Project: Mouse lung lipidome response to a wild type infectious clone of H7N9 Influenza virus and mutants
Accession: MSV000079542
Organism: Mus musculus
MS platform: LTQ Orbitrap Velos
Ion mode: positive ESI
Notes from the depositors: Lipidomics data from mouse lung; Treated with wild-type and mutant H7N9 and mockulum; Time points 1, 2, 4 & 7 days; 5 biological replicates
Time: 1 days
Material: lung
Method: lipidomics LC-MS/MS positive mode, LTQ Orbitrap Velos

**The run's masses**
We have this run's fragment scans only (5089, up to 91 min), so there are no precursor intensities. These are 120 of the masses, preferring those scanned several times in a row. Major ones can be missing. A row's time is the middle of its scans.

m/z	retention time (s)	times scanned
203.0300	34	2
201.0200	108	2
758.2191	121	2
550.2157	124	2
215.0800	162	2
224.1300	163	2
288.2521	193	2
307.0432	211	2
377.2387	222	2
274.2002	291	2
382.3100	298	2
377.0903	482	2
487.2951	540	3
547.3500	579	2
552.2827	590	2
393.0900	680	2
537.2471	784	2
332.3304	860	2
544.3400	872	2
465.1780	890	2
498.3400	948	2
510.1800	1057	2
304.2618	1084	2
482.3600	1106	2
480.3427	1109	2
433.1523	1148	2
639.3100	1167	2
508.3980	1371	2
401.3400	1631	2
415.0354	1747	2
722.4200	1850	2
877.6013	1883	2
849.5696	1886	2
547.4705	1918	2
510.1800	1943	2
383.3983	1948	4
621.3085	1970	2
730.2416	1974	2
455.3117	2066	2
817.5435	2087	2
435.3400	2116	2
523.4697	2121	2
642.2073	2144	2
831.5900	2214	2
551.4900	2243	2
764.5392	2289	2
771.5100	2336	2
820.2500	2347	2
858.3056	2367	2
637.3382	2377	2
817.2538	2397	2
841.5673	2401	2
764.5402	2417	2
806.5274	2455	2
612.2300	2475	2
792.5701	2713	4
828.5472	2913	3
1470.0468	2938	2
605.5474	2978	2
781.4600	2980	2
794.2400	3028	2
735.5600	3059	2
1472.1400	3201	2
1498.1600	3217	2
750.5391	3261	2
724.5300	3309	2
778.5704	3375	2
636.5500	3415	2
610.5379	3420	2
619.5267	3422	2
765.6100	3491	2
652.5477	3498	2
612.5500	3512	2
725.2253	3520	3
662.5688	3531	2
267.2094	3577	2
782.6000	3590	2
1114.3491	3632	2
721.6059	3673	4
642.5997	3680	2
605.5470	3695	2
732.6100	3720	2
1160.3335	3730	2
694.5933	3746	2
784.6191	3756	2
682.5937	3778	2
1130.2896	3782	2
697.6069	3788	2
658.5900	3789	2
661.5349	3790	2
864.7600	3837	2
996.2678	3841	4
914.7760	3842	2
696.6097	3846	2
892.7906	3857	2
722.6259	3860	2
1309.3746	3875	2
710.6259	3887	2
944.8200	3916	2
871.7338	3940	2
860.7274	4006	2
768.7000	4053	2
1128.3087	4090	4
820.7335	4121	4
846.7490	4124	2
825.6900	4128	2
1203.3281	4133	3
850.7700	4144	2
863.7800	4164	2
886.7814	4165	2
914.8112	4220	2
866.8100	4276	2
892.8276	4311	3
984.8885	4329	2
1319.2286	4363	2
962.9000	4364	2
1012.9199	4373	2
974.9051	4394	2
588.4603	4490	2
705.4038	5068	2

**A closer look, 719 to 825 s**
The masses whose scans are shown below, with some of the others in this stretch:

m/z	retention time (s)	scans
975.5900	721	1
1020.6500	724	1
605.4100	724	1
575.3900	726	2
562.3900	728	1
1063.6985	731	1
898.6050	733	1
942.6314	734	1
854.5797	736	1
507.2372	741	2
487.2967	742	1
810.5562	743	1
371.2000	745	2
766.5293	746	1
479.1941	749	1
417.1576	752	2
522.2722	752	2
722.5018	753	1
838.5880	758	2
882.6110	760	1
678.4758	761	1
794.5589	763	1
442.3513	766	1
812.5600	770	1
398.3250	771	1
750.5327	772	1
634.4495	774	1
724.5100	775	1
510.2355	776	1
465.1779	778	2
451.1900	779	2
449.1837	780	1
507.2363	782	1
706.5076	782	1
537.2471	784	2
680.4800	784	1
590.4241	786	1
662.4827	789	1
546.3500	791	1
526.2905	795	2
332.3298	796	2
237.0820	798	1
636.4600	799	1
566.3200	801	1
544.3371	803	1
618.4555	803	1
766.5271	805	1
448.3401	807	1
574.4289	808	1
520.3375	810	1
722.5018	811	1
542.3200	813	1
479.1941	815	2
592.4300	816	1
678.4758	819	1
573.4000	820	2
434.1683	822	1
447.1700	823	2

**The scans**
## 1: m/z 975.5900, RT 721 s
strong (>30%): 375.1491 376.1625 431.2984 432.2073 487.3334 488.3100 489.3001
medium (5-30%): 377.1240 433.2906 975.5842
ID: Best ion formula, uncertain: C58H87O8P2+. The selected precursor is its M+2 isotope peak. Confidence 0.53.

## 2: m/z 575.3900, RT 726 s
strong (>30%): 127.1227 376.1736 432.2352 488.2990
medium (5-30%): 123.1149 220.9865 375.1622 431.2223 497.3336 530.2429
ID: By mass alone: 127.1227 C7H15N2+. Formula: undetermined. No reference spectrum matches.

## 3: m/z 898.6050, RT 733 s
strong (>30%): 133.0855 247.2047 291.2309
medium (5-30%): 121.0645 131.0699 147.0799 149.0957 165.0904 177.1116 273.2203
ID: [M+NH4]+ of C45H84O16; a weak lead is CCCCCCCCCc1ccc(OCCOCCOCCOCCOCCOCCOCCOCCOCCOCCOCCOCCOCCOCCOCCO)cc1 or something close to it. Confidence 0.52.
Chance of each structure for C45H84O16 [M+NH4]+:
CCCCCCCCCc1ccc(OCCOCCOCCOCCOCCOCCOCCOCCOCCOCCOCCOCCOCCOCCOCCO)cc1, p=13%
CCCCCC(C)(CC)c1ccc(OCCOCCOCCOCCOCCOCCOCCOCCOCCOCCOCCOCCOCCOCCOCCO)cc1, p=4%
something else, p=83%
Assigned peaks:
121.0645 C8H9O+
131.0699 C6H11O3+
133.0855 C6H13O3+
147.0799 C10H11O+
149.0957 C10H13O+
165.0904 C10H13O2+
177.1116 C8H17O4+
247.2047 C17H27O+
273.2203 C19H29O+
291.2309 C19H31O2+

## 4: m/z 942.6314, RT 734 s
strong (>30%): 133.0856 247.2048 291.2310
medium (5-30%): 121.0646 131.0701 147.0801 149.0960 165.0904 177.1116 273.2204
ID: [M+NH4]+ of C47H88O17; a weak lead is CCCCCCCCCc1ccc(OCCOCCOCCOCCOCCOCCOCCOCCOCCOCCOCCOCCOCCOCCOCCOCCO)cc1 or something close to it. Confidence 0.51.
Chance of each structure for C47H88O17 [M+NH4]+:
CCCCCCCCCc1ccc(OCCOCCOCCOCCOCCOCCOCCOCCOCCOCCOCCOCCOCCOCCOCCOCCO)cc1, p=10%
CCCCCC(C)(CC)c1ccc(OCCOCCOCCOCCOCCOCCOCCOCCOCCOCCOCCOCCOCCOCCOCCOCCO)cc1, p=5%
CCCCCCC(C)(C)c1ccc(OCCOCCOCCOCCOCCOCCOCCOCCOCCOCCOCCOCCOCCOCCOCCOCCO)cc1, p=4%
CCCC(C)(CC(C)C)c1ccc(OCCOCCOCCOCCOCCOCCOCCOCCOCCOCCOCCOCCOCCOCCOCCOCCO)cc1, p=3%
something else, p=78%
Assigned peaks:
121.0646 C8H9O+
131.0701 C6H11O3+
133.0856 C6H13O3+
147.0801 C10H11O+
149.0960 C10H13O+
165.0904 C10H13O2+
177.1116 C8H17O4+
247.2048 C17H27O+
273.2204 C19H29O+
291.2310 C19H31O2+

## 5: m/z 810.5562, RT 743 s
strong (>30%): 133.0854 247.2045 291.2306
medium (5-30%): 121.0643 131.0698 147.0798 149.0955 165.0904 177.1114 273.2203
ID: [M+NH4]+ of C41H76O14; a weak lead is CCCCCCCCCc1ccc(OCCOCCOCCOCCOCCOCCOCCOCCOCCOCCOCCOCCOCCO)cc1 or something close to it. Confidence 0.53. Class: Phenol ethers.
Chance of each structure for C41H76O14 [M+NH4]+:
CCCCCCCCCc1ccc(OCCOCCOCCOCCOCCOCCOCCOCCOCCOCCOCCOCCOCCO)cc1, p=25%
CCC(C)CCC(CC)c1ccc(OCCOCCOCCOCCOCCOCCOCCOCCOCCOCCOCCOCCOCCO)cc1, p=6%
CCCCCCC(C)(C)c1ccc(OCCOCCOCCOCCOCCOCCOCCOCCOCCOCCOCCOCCOCCO)cc1, p=5%
CCCCCC(C)(CC)c1ccc(OCCOCCOCCOCCOCCOCCOCCOCCOCCOCCOCCOCCOCCO)cc1, p=4%
something else, p=60%
Assigned peaks:
121.0643 C8H9O+
131.0698 C6H11O3+
133.0854 C6H13O3+
147.0798 C10H11O+
149.0955 C10H13O+
165.0904 C10H13O2+
177.1114 C8H17O4+
247.2045 C17H27O+
273.2203 C19H29O+
291.2306 C19H31O2+

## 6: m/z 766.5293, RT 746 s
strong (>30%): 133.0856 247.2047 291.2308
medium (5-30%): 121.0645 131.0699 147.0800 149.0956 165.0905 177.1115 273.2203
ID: [M+NH4]+ of C39H72O13; a weak lead is CCCCCCCCCc1ccc(OCCOCCOCCOCCOCCOCCOCCOCCOCCOCCOCCOCCO)cc1 or something close to it. Confidence 0.53.
Chance of each structure for C39H72O13 [M+NH4]+:
CCCCCCCCCc1ccc(OCCOCCOCCOCCOCCOCCOCCOCCOCCOCCOCCOCCO)cc1, p=29%
CCC(C)CCC(CC)c1ccc(OCCOCCOCCOCCOCCOCCOCCOCCOCCOCCOCCOCCO)cc1, p=4%
CCCCCCC(C)(C)c1ccc(OCCOCCOCCOCCOCCOCCOCCOCCOCCOCCOCCOCCO)cc1, p=3%
something else, p=64%
Assigned peaks:
121.0645 C8H9O+
131.0699 C6H11O3+
133.0856 C6H13O3+
147.0800 C10H11O+
149.0956 C10H13O+
165.0905 C10H13O2+
177.1115 C8H17O4+
247.2047 C17H27O+
273.2203 C19H29O+
291.2308 C19H31O2+

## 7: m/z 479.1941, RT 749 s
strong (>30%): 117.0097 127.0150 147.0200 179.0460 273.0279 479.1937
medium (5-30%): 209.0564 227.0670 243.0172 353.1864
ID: C21H37O8P2+; most likely C21H36O8P2 as [M+H]+. No structure assigned. Confidence 0.81.
Chance of each structure for C21H36O8P2 [M+H]+:
COP(=O)(OC)OCC1(CO)COP(Oc2ccc(C(C)(C)C)cc2C(C)(C)C)OC1 (in silico), p=13%
something else, p=87%
Assigned peaks:
127.0150 C2H8O4P+
147.0200 C5H8O3P+
179.0460 C6H12O4P+
209.0564 C7H14O5P+
243.0172 C6H13O6P2+
273.0279 C7H15O7P2+
353.1864 C19H30O4P+
479.1937 C21H37O8P2+ (precursor)

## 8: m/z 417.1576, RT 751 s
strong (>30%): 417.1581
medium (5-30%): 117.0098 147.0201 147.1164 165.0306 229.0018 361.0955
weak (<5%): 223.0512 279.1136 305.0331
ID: C19H31O6P2+; most likely C19H30O6P2 as [M+H]+. No structure assigned. Confidence 0.81.
Chance of each structure for C19H30O6P2 [M+H]+:
CC(C)(C)c1ccc(OP2OCC3(COP(O)OC3)CO2)c(C(C)(C)C)c1, p=57%
something else, p=43%
Assigned peaks:
147.0201 C5H8O3P+
147.1164 C11H15+
223.0512 C11H12O3P+
229.0018 C5H11O6P2+
279.1136 C15H20O3P+
305.0331 C11H15O6P2+
361.0955 C15H23O6P2+
417.1581 C19H31O6P2+ (precursor)

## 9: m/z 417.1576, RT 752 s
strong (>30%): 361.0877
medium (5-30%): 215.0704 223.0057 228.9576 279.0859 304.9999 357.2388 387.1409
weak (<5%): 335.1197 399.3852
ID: Best ion formula, uncertain: C19H31O6P2+. This scan alone may not settle the call. Much of the strong signal is not assigned to this ion.

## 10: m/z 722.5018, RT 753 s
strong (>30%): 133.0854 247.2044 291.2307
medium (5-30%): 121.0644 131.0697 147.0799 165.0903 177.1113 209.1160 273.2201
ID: [M+NH4]+ of C37H68O12; a weak lead is CCCCCCCCCc1ccc(OCCOCCOCCOCCOCCOCCOCCOCCOCCOCCOCCO)cc1 or something close to it. Confidence 0.53. Class: Phenol ethers.
Chance of each structure for C37H68O12 [M+NH4]+:
CCCCCCCCCc1ccc(OCCOCCOCCOCCOCCOCCOCCOCCOCCOCCOCCO)cc1, p=28%
CCCCCCC(C)(C)c1ccc(OCCOCCOCCOCCOCCOCCOCCOCCOCCOCCOCCO)cc1, p=5%
CCC(C)CCC(CC)c1ccc(OCCOCCOCCOCCOCCOCCOCCOCCOCCOCCOCCO)cc1, p=5%
CCCCCC(C)(CC)c1ccc(OCCOCCOCCOCCOCCOCCOCCOCCOCCOCCOCCO)cc1, p=4%
something else, p=58%
Assigned peaks:
121.0644 C8H9O+
131.0697 C6H11O3+
133.0854 C6H13O3+
147.0799 C10H11O+
165.0903 C10H13O2+
177.1113 C8H17O4+
209.1160 C12H17O3+
247.2044 C17H27O+
273.2201 C19H29O+
291.2307 C19H31O2+

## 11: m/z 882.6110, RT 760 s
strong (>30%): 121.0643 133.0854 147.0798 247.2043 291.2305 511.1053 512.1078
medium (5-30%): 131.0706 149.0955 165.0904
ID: By mass alone: 131.0706 C6H11O3+, 121.0643 C8H9O+. Formula: undetermined. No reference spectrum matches.

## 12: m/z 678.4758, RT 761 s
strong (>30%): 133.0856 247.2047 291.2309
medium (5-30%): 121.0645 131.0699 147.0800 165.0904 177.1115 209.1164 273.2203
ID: [M+NH4]+ of C35H64O11; a weak lead is CCCCCCCCCc1ccc(OCCOCCOCCOCCOCCOCCOCCOCCOCCOCCO)cc1 or something close to it. Confidence 0.53. Class: Phenol ethers.
Chance of each structure for C35H64O11 [M+NH4]+:
CCCCCCCCCc1ccc(OCCOCCOCCOCCOCCOCCOCCOCCOCCOCCO)cc1, p=19%
CC(C)CC(C)CC(C)c1ccc(OCCOCCOCCOCCOCCOCCOCCOCCOCCOCCO)cc1, p=6%
CCC(C)CCC(CC)c1ccc(OCCOCCOCCOCCOCCOCCOCCOCCOCCOCCO)cc1, p=6%
CCCCCCC(C)(C)c1ccc(OCCOCCOCCOCCOCCOCCOCCOCCOCCOCCO)cc1, p=4%
CC(C)CCCCCCc1ccc(OCCOCCOCCOCCOCCOCCOCCOCCOCCOCCO)cc1, p=3%
something else, p=62%
Assigned peaks:
121.0645 C8H9O+
131.0699 C6H11O3+
133.0856 C6H13O3+
147.0800 C10H11O+
165.0904 C10H13O2+
177.1115 C8H17O4+
209.1164 C12H17O3+
247.2047 C17H27O+
273.2203 C19H29O+
291.2309 C19H31O2+

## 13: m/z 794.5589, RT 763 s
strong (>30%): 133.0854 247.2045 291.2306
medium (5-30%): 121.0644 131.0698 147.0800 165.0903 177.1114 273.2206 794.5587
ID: By mass alone: 121.0644 C8H9O+. Formula: undetermined. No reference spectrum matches.

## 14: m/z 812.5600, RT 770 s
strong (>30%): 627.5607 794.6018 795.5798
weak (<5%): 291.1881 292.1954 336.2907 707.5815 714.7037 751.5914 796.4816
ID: Best ion formula, uncertain: C41H80NO14+. The selected precursor is its M+2 isotope peak.

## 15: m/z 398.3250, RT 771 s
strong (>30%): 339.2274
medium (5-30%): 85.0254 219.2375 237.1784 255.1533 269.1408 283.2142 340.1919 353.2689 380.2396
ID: Best ion formula, uncertain: C23H44NO4+. Much of the strong signal is not assigned to this ion.

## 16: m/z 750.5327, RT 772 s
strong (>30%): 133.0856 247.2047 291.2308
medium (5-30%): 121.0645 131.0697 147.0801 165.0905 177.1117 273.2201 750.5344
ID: Ranked ion formulas (unconfirmed): C39H76NO12+ 0.62. If C39H76NO12+: fragments: 291.2308 C19H31O2+, 273.2201 C19H29O+, 247.2047 C17H27O+, 177.1117 C8H17O4+, 165.0905 C10H13O2+, 147.0801 C10H11O+, 133.0856 C6H13O3+, 131.0697 C6H11O3+, 121.0645 C8H9O+. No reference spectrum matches.

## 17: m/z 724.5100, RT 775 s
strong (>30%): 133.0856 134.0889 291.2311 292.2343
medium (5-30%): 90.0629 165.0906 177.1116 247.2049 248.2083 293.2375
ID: Best ion formula, uncertain: C37H72NO12+. The selected precursor is its M+2 isotope peak. Confidence 0.51.

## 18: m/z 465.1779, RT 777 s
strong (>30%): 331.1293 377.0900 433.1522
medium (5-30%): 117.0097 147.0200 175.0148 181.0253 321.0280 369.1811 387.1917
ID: Neutral losses: CH4O to 433.1522. Ranked ion formulas (unconfirmed): C20H35O8P2+ 0.60. If right, neutral C20H34O8P2, [M+H]+. If C20H35O8P2+: assigned product ions: 433.1522 C19H31O7P2+, 377.0900 C15H23O7P2+, 369.1811 C19H30O5P+, 321.0280 C11H15O7P2+, 181.0253 C5H10O5P+, 175.0148 C6H8O4P+, 147.0200 C5H8O3P+. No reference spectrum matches.

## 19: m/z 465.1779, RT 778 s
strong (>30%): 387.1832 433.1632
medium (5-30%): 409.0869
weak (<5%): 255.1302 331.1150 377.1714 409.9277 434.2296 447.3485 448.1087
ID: Ranked ion formulas (unconfirmed): C21H29N4O6S+ 0.16. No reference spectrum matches.

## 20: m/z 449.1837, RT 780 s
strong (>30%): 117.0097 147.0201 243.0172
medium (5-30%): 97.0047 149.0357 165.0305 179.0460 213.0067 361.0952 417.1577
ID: Best ion formula, uncertain: C20H35O7P2+. Confidence 0.58.
Assigned peaks:
97.0047 CH6O3P+
147.0201 C5H8O3P+
149.0357 C5H10O3P+
165.0305 C5H10O4P+
179.0460 C6H12O4P+
213.0067 C5H11O5P2+
243.0172 C6H13O6P2+
361.0952 C15H23O6P2+
417.1577 C19H31O6P2+

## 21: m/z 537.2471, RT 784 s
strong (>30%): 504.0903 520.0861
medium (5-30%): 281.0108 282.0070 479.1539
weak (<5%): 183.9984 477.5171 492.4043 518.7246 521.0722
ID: Reads as siloxane background ion. This scan alone may not settle the call. Confidence 0.93.

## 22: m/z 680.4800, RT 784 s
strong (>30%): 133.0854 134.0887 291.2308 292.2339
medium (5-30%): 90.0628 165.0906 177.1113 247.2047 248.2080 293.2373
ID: Best ion formula, uncertain: C35H68NO11+. The selected precursor is its M+2 isotope peak. Confidence 0.61.

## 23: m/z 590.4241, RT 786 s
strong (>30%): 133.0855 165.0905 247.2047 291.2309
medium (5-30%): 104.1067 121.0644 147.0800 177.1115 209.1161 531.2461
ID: [M+NH4]+ of C31H56O9; a weak lead is CCCCCCCCCc1ccc(OCCOCCOCCOCCOCCOCCOCCOCCO)cc1 or something close to it. Confidence 0.52.
Chance of each structure for C31H56O9 [M+NH4]+:
CCCCCCCCCc1ccc(OCCOCCOCCOCCOCCOCCOCCOCCO)cc1, p=23%
CCCCCCC(C)(C)c1ccc(OCCOCCOCCOCCOCCOCCOCCOCCO)cc1, p=8%
CCCCC(CCCC)c1ccc(OCCOCCOCCOCCOCCOCCOCCOCCO)cc1, p=4%
CCC(C)CCC(CC)c1ccc(OCCOCCOCCOCCOCCOCCOCCOCCO)cc1, p=4%
something else, p=61%
Assigned peaks:
121.0644 C8H9O+
147.0800 C10H11O+
165.0905 C10H13O2+
209.1161 C12H17O3+
247.2047 C17H27O+
291.2309 C19H31O2+

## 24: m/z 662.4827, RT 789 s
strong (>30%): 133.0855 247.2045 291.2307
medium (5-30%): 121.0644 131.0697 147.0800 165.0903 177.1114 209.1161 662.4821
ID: C35H68NO10+; most likely C35H64O10 as [M+NH4]+. No structure assigned. Confidence 0.84.
Chance of each structure for C35H64O10 [M+NH4]+:
CCCCCCCCCc1ccc(OCCOCCOCCOCCOCCOCCOCCOCCOCCOCC)cc1, p=18%
CCCCCCCCCCCc1ccc(OCCOCCOCCOCCOCCOCCOCCOCCOCCO)cc1 (in silico), p=4%
something else, p=78%
Assigned peaks:
121.0644 C8H9O+
131.0697 C6H11O3+
147.0800 C10H11O+
165.0903 C10H13O2+
209.1161 C12H17O3+
247.2045 C17H27O+
291.2307 C19H31O2+
662.4821 C35H68NO10+ (precursor)

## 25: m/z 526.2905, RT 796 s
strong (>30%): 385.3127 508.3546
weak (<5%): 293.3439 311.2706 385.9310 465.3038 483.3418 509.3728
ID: The ion is C27H45NO7P+. This scan alone may not settle the call. Much of the strong signal is not assigned to this ion.

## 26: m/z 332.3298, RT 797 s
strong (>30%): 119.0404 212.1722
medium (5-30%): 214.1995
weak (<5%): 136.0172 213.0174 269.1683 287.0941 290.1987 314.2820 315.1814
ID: The ion is C23H42N+. This scan alone may not settle the call. Much of the strong signal is not assigned to this ion.

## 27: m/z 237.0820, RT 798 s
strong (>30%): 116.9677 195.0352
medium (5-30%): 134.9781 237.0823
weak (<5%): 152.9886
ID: Reads as inorganic or metal-containing ion. Confidence 0.93.

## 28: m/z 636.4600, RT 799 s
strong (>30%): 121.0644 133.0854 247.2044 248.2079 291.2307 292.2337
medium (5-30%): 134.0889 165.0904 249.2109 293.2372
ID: By mass alone: 121.0644 C8H9O+. Formula: undetermined. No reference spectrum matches.

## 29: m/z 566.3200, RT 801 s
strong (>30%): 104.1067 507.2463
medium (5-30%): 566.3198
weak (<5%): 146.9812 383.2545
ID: Probably LPC 20:4, C28H50NO7P, as [M+Na]+. Confidence 0.89.
Assigned peaks:
104.1067 C5H14NO+
146.9812 C2H5NaO4P+
507.2463 C25H41NaO7P+
566.3198 C28H50NNaO7P+ (precursor)

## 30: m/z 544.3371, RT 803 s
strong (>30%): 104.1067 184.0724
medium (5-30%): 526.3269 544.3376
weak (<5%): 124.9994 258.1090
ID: Comes out with scan 29, and the two masses fit one molecule, C28H50NO7P, as [M+Na]+ there and [M+H]+ here. lysophosphatidylcholine; LPC 20:4; C28H50NO7P; [M+H]+.
Assigned peaks:
104.1067 C5H14NO+
184.0724 C5H15NO4P+
526.3269 C28H49NO6P+
544.3376 C28H51NO7P+ (precursor)

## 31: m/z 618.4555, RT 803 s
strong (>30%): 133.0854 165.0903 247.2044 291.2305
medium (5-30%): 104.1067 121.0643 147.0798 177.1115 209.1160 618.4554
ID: Ranked ion formulas (unconfirmed): C33H64NO9+ 0.72. If C33H64NO9+: fragments: 291.2305 C19H31O2+, 247.2044 C17H27O+, 209.1160 C12H17O3+, 165.0903 C10H13O2+, 147.0798 C10H11O+, 121.0643 C8H9O+. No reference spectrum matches.

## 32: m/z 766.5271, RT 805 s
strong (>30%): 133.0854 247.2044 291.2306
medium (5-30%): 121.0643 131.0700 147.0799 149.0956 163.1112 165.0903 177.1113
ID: [M+NH4]+ of C39H72O13; a weak lead is CCCCCCCCCc1ccc(OCCOCCOCCOCCOCCOCCOCCOCCOCCOCCOCCOCCO)cc1 or something close to it. Confidence 0.53.
Chance of each structure for C39H72O13 [M+NH4]+:
CCCCCCCCCc1ccc(OCCOCCOCCOCCOCCOCCOCCOCCOCCOCCOCCOCCO)cc1, p=29%
CCC(C)CCC(CC)c1ccc(OCCOCCOCCOCCOCCOCCOCCOCCOCCOCCOCCOCCO)cc1, p=4%
CCCCCCC(C)(C)c1ccc(OCCOCCOCCOCCOCCOCCOCCOCCOCCOCCOCCOCCO)cc1, p=3%
something else, p=64%
Assigned peaks:
121.0643 C8H9O+
131.0700 C6H11O3+
133.0854 C6H13O3+
147.0799 C10H11O+
149.0956 C10H13O+
163.1112 C11H15O+
165.0903 C10H13O2+
177.1113 C8H17O4+
247.2044 C17H27O+
291.2306 C19H31O2+

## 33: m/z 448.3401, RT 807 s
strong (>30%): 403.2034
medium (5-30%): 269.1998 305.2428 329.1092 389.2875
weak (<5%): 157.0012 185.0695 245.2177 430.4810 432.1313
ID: Best ion formula, uncertain: C27H46NO4+. Much of the strong signal is not assigned to this ion.

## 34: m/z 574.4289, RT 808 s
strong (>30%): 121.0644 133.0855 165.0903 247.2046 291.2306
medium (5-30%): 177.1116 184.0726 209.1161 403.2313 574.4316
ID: Best ion formula, uncertain: C31H60NO8+. Confidence 0.56.
Assigned peaks:
121.0644 C8H9O+
165.0903 C10H13O2+
209.1161 C12H17O3+
247.2046 C17H27O+
291.2306 C19H31O2+
403.2313 C20H35O8+
574.4316 C31H60NO8+ (precursor)

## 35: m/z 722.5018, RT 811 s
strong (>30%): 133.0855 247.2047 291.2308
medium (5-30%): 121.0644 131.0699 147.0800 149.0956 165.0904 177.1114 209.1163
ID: [M+NH4]+ of C37H68O12; a weak lead is CCCCCCCCCc1ccc(OCCOCCOCCOCCOCCOCCOCCOCCOCCOCCOCCO)cc1 or something close to it. Confidence 0.53. Class: Phenol ethers.
Chance of each structure for C37H68O12 [M+NH4]+:
CCCCCCCCCc1ccc(OCCOCCOCCOCCOCCOCCOCCOCCOCCOCCOCCO)cc1, p=28%
CCCCCCC(C)(C)c1ccc(OCCOCCOCCOCCOCCOCCOCCOCCOCCOCCOCCO)cc1, p=5%
CCC(C)CCC(CC)c1ccc(OCCOCCOCCOCCOCCOCCOCCOCCOCCOCCOCCO)cc1, p=5%
CCCCCC(C)(CC)c1ccc(OCCOCCOCCOCCOCCOCCOCCOCCOCCOCCOCCO)cc1, p=4%
something else, p=58%
Assigned peaks:
121.0644 C8H9O+
131.0699 C6H11O3+
133.0855 C6H13O3+
147.0800 C10H11O+
149.0956 C10H13O+
165.0904 C10H13O2+
177.1114 C8H17O4+
209.1163 C12H17O3+
247.2047 C17H27O+
291.2308 C19H31O2+

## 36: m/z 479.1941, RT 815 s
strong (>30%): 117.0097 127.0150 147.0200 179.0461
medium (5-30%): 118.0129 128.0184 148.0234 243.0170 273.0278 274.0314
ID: C21H37O8P2+; most likely C21H36O8P2 as [M+H]+. No structure assigned. This scan alone may not settle the call. Confidence 0.75.
Chance of each structure for C21H36O8P2 [M+H]+:
COP(=O)(OC)OCC1(CO)COP(Oc2ccc(C(C)(C)C)cc2C(C)(C)C)OC1 (in silico), p=10%
something else, p=90%
Assigned peaks:
127.0150 C2H8O4P+
147.0200 C5H8O3P+
179.0461 C6H12O4P+
243.0170 C6H13O6P2+
273.0278 C7H15O7P2+

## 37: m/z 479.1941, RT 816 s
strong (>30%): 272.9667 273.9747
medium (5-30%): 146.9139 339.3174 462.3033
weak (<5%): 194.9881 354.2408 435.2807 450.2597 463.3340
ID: Best ion formula, uncertain: C21H37O8P2+. This scan alone may not settle the call. Much of the strong signal is not assigned to this ion.

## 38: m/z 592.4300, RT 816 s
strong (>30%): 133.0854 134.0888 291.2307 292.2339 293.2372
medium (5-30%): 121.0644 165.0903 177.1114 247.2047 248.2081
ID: Best ion formula, uncertain: C31H60NO9+. The selected precursor is its M+2 isotope peak. Confidence 0.59.

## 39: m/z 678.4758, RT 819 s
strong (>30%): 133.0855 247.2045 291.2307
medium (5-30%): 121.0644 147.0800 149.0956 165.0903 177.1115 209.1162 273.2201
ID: [M+NH4]+ of C35H64O11; a weak lead is CCCCCCCCCc1ccc(OCCOCCOCCOCCOCCOCCOCCOCCOCCOCCO)cc1 or something close to it. Confidence 0.53. Class: Phenol ethers.
Chance of each structure for C35H64O11 [M+NH4]+:
CCCCCCCCCc1ccc(OCCOCCOCCOCCOCCOCCOCCOCCOCCOCCO)cc1, p=19%
CC(C)CC(C)CC(C)c1ccc(OCCOCCOCCOCCOCCOCCOCCOCCOCCOCCO)cc1, p=6%
CCC(C)CCC(CC)c1ccc(OCCOCCOCCOCCOCCOCCOCCOCCOCCOCCO)cc1, p=6%
CCCCCCC(C)(C)c1ccc(OCCOCCOCCOCCOCCOCCOCCOCCOCCOCCO)cc1, p=4%
CC(C)CCCCCCc1ccc(OCCOCCOCCOCCOCCOCCOCCOCCOCCOCCO)cc1, p=3%
something else, p=62%
Assigned peaks:
121.0644 C8H9O+
133.0855 C6H13O3+
147.0800 C10H11O+
149.0956 C10H13O+
165.0903 C10H13O2+
177.1115 C8H17O4+
209.1162 C12H17O3+
247.2045 C17H27O+
273.2201 C19H29O+
291.2307 C19H31O2+

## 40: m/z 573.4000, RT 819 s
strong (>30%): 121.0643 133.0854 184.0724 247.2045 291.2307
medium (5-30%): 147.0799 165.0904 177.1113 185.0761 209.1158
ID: Ranked ion formulas (unconfirmed): C30H58N2O6P+ 0.09. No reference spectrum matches.

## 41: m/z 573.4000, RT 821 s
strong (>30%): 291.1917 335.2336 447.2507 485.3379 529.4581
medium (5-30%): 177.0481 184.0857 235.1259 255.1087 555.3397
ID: Best ion formula, uncertain: C31H57O9+. This scan alone may not settle the call. Much of the strong signal is not assigned to this ion.

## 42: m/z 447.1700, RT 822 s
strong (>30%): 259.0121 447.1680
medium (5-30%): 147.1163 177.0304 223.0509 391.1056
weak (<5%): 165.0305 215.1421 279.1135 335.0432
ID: By mass alone: 147.1163 C11H15+. Formula: undetermined. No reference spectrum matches.

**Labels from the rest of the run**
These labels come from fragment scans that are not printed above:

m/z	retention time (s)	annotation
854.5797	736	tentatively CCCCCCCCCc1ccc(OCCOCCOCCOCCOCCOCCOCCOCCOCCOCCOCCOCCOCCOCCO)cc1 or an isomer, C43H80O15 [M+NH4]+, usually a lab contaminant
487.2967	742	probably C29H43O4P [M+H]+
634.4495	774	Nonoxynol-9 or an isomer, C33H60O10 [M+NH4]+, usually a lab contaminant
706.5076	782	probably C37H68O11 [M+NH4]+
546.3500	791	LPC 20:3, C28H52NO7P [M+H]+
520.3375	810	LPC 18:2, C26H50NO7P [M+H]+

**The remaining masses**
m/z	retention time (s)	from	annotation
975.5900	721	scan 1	perhaps an isotope peak of C58H87O8P2+
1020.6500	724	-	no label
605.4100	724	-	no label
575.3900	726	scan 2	no label
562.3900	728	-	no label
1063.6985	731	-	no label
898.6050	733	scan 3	tentatively CCCCCCCCCc1ccc(OCCOCCOCCOCCOCCOCCOCCOCCOCCOCCOCCOCCOCCOCCOCCO)cc1 or an isomer, C45H84O16 [M+NH4]+, usually a lab contaminant
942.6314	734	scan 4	tentatively CCCCCCCCCc1ccc(OCCOCCOCCOCCOCCOCCOCCOCCOCCOCCOCCOCCOCCOCCOCCOCCO)cc1 or an isomer, C47H88O17 [M+NH4]+, usually a lab contaminant
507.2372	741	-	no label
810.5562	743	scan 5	tentatively CCCCCCCCCc1ccc(OCCOCCOCCOCCOCCOCCOCCOCCOCCOCCOCCOCCOCCO)cc1 or an isomer, C41H76O14 [M+NH4]+, usually a lab contaminant
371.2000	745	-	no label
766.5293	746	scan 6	tentatively CCCCCCCCCc1ccc(OCCOCCOCCOCCOCCOCCOCCOCCOCCOCCOCCOCCO)cc1 or an isomer, C39H72O13 [M+NH4]+, usually a lab contaminant
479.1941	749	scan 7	probably C21H36O8P2 [M+H]+
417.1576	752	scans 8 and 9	probably C19H30O6P2 [M+H]+
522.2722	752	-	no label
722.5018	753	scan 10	tentatively CCCCCCCCCc1ccc(OCCOCCOCCOCCOCCOCCOCCOCCOCCOCCOCCO)cc1 or an isomer, C37H68O12 [M+NH4]+, usually a lab contaminant
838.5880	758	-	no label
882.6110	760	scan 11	no label
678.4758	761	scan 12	tentatively CCCCCCCCCc1ccc(OCCOCCOCCOCCOCCOCCOCCOCCOCCOCCO)cc1 or an isomer, C35H64O11 [M+NH4]+, usually a lab contaminant
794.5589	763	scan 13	no label
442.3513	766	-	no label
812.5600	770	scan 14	perhaps an isotope peak of C41H80NO14+
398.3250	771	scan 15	tentatively C23H44NO4+ (the spectrum may be mixed)
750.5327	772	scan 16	no label
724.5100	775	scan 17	perhaps an isotope peak of C37H72NO12+
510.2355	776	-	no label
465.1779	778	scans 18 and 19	no label
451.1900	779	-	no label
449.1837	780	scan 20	tentatively C20H35O7P2+
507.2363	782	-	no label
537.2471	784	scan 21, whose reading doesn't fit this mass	no label
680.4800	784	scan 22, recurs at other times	perhaps an isotope peak of C35H68NO11+ (perhaps background, or a peak's tail)
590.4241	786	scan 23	tentatively CCCCCCCCCc1ccc(OCCOCCOCCOCCOCCOCCOCCOCCO)cc1 or an isomer, C31H56O9 [M+NH4]+, usually a lab contaminant
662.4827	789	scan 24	probably C35H64O10 [M+NH4]+
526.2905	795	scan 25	probably C27H45NO7P+ (the spectrum may be mixed)
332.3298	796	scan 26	probably C23H42N+ (the spectrum may be mixed)
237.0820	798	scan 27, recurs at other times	probably an inorganic or metal-containing ion (perhaps background, or a peak's tail)
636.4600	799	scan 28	no label
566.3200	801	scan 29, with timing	probably [M+Na]+ of the molecule that gives 544.3371 (LPC 20:4)
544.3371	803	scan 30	LPC 20:4, C28H50NO7P [M+H]+
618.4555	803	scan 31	no label
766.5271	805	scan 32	tentatively CCCCCCCCCc1ccc(OCCOCCOCCOCCOCCOCCOCCOCCOCCOCCOCCOCCO)cc1 or an isomer, C39H72O13 [M+NH4]+, usually a lab contaminant
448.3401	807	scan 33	tentatively C27H46NO4+ (the spectrum may be mixed)
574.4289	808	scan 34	tentatively C31H60NO8+
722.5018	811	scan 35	tentatively CCCCCCCCCc1ccc(OCCOCCOCCOCCOCCOCCOCCOCCOCCOCCOCCO)cc1 or an isomer, C37H68O12 [M+NH4]+, usually a lab contaminant
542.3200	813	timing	probably [M+Na]+ of the molecule that gives 520.3375 (LPC 18:2)
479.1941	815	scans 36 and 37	probably C21H36O8P2 [M+H]+
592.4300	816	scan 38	perhaps an isotope peak of C31H60NO9+
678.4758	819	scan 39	tentatively CCCCCCCCCc1ccc(OCCOCCOCCOCCOCCOCCOCCOCCOCCOCCO)cc1 or an isomer, C35H64O11 [M+NH4]+, usually a lab contaminant
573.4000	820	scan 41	tentatively C31H57O9+ (the spectrum may be mixed)
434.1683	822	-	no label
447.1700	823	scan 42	no label

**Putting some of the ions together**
- At 803 s, 2 masses probably come from one molecule, LPC 20:4 (C28H50NO7P): 544.3371 [M+H]+ and 566.3200 [M+Na]+.
- At 810 s, 2 masses probably come from one molecule, LPC 18:2 (C26H50NO7P): 520.3375 [M+H]+ and 542.3200 [M+Na]+.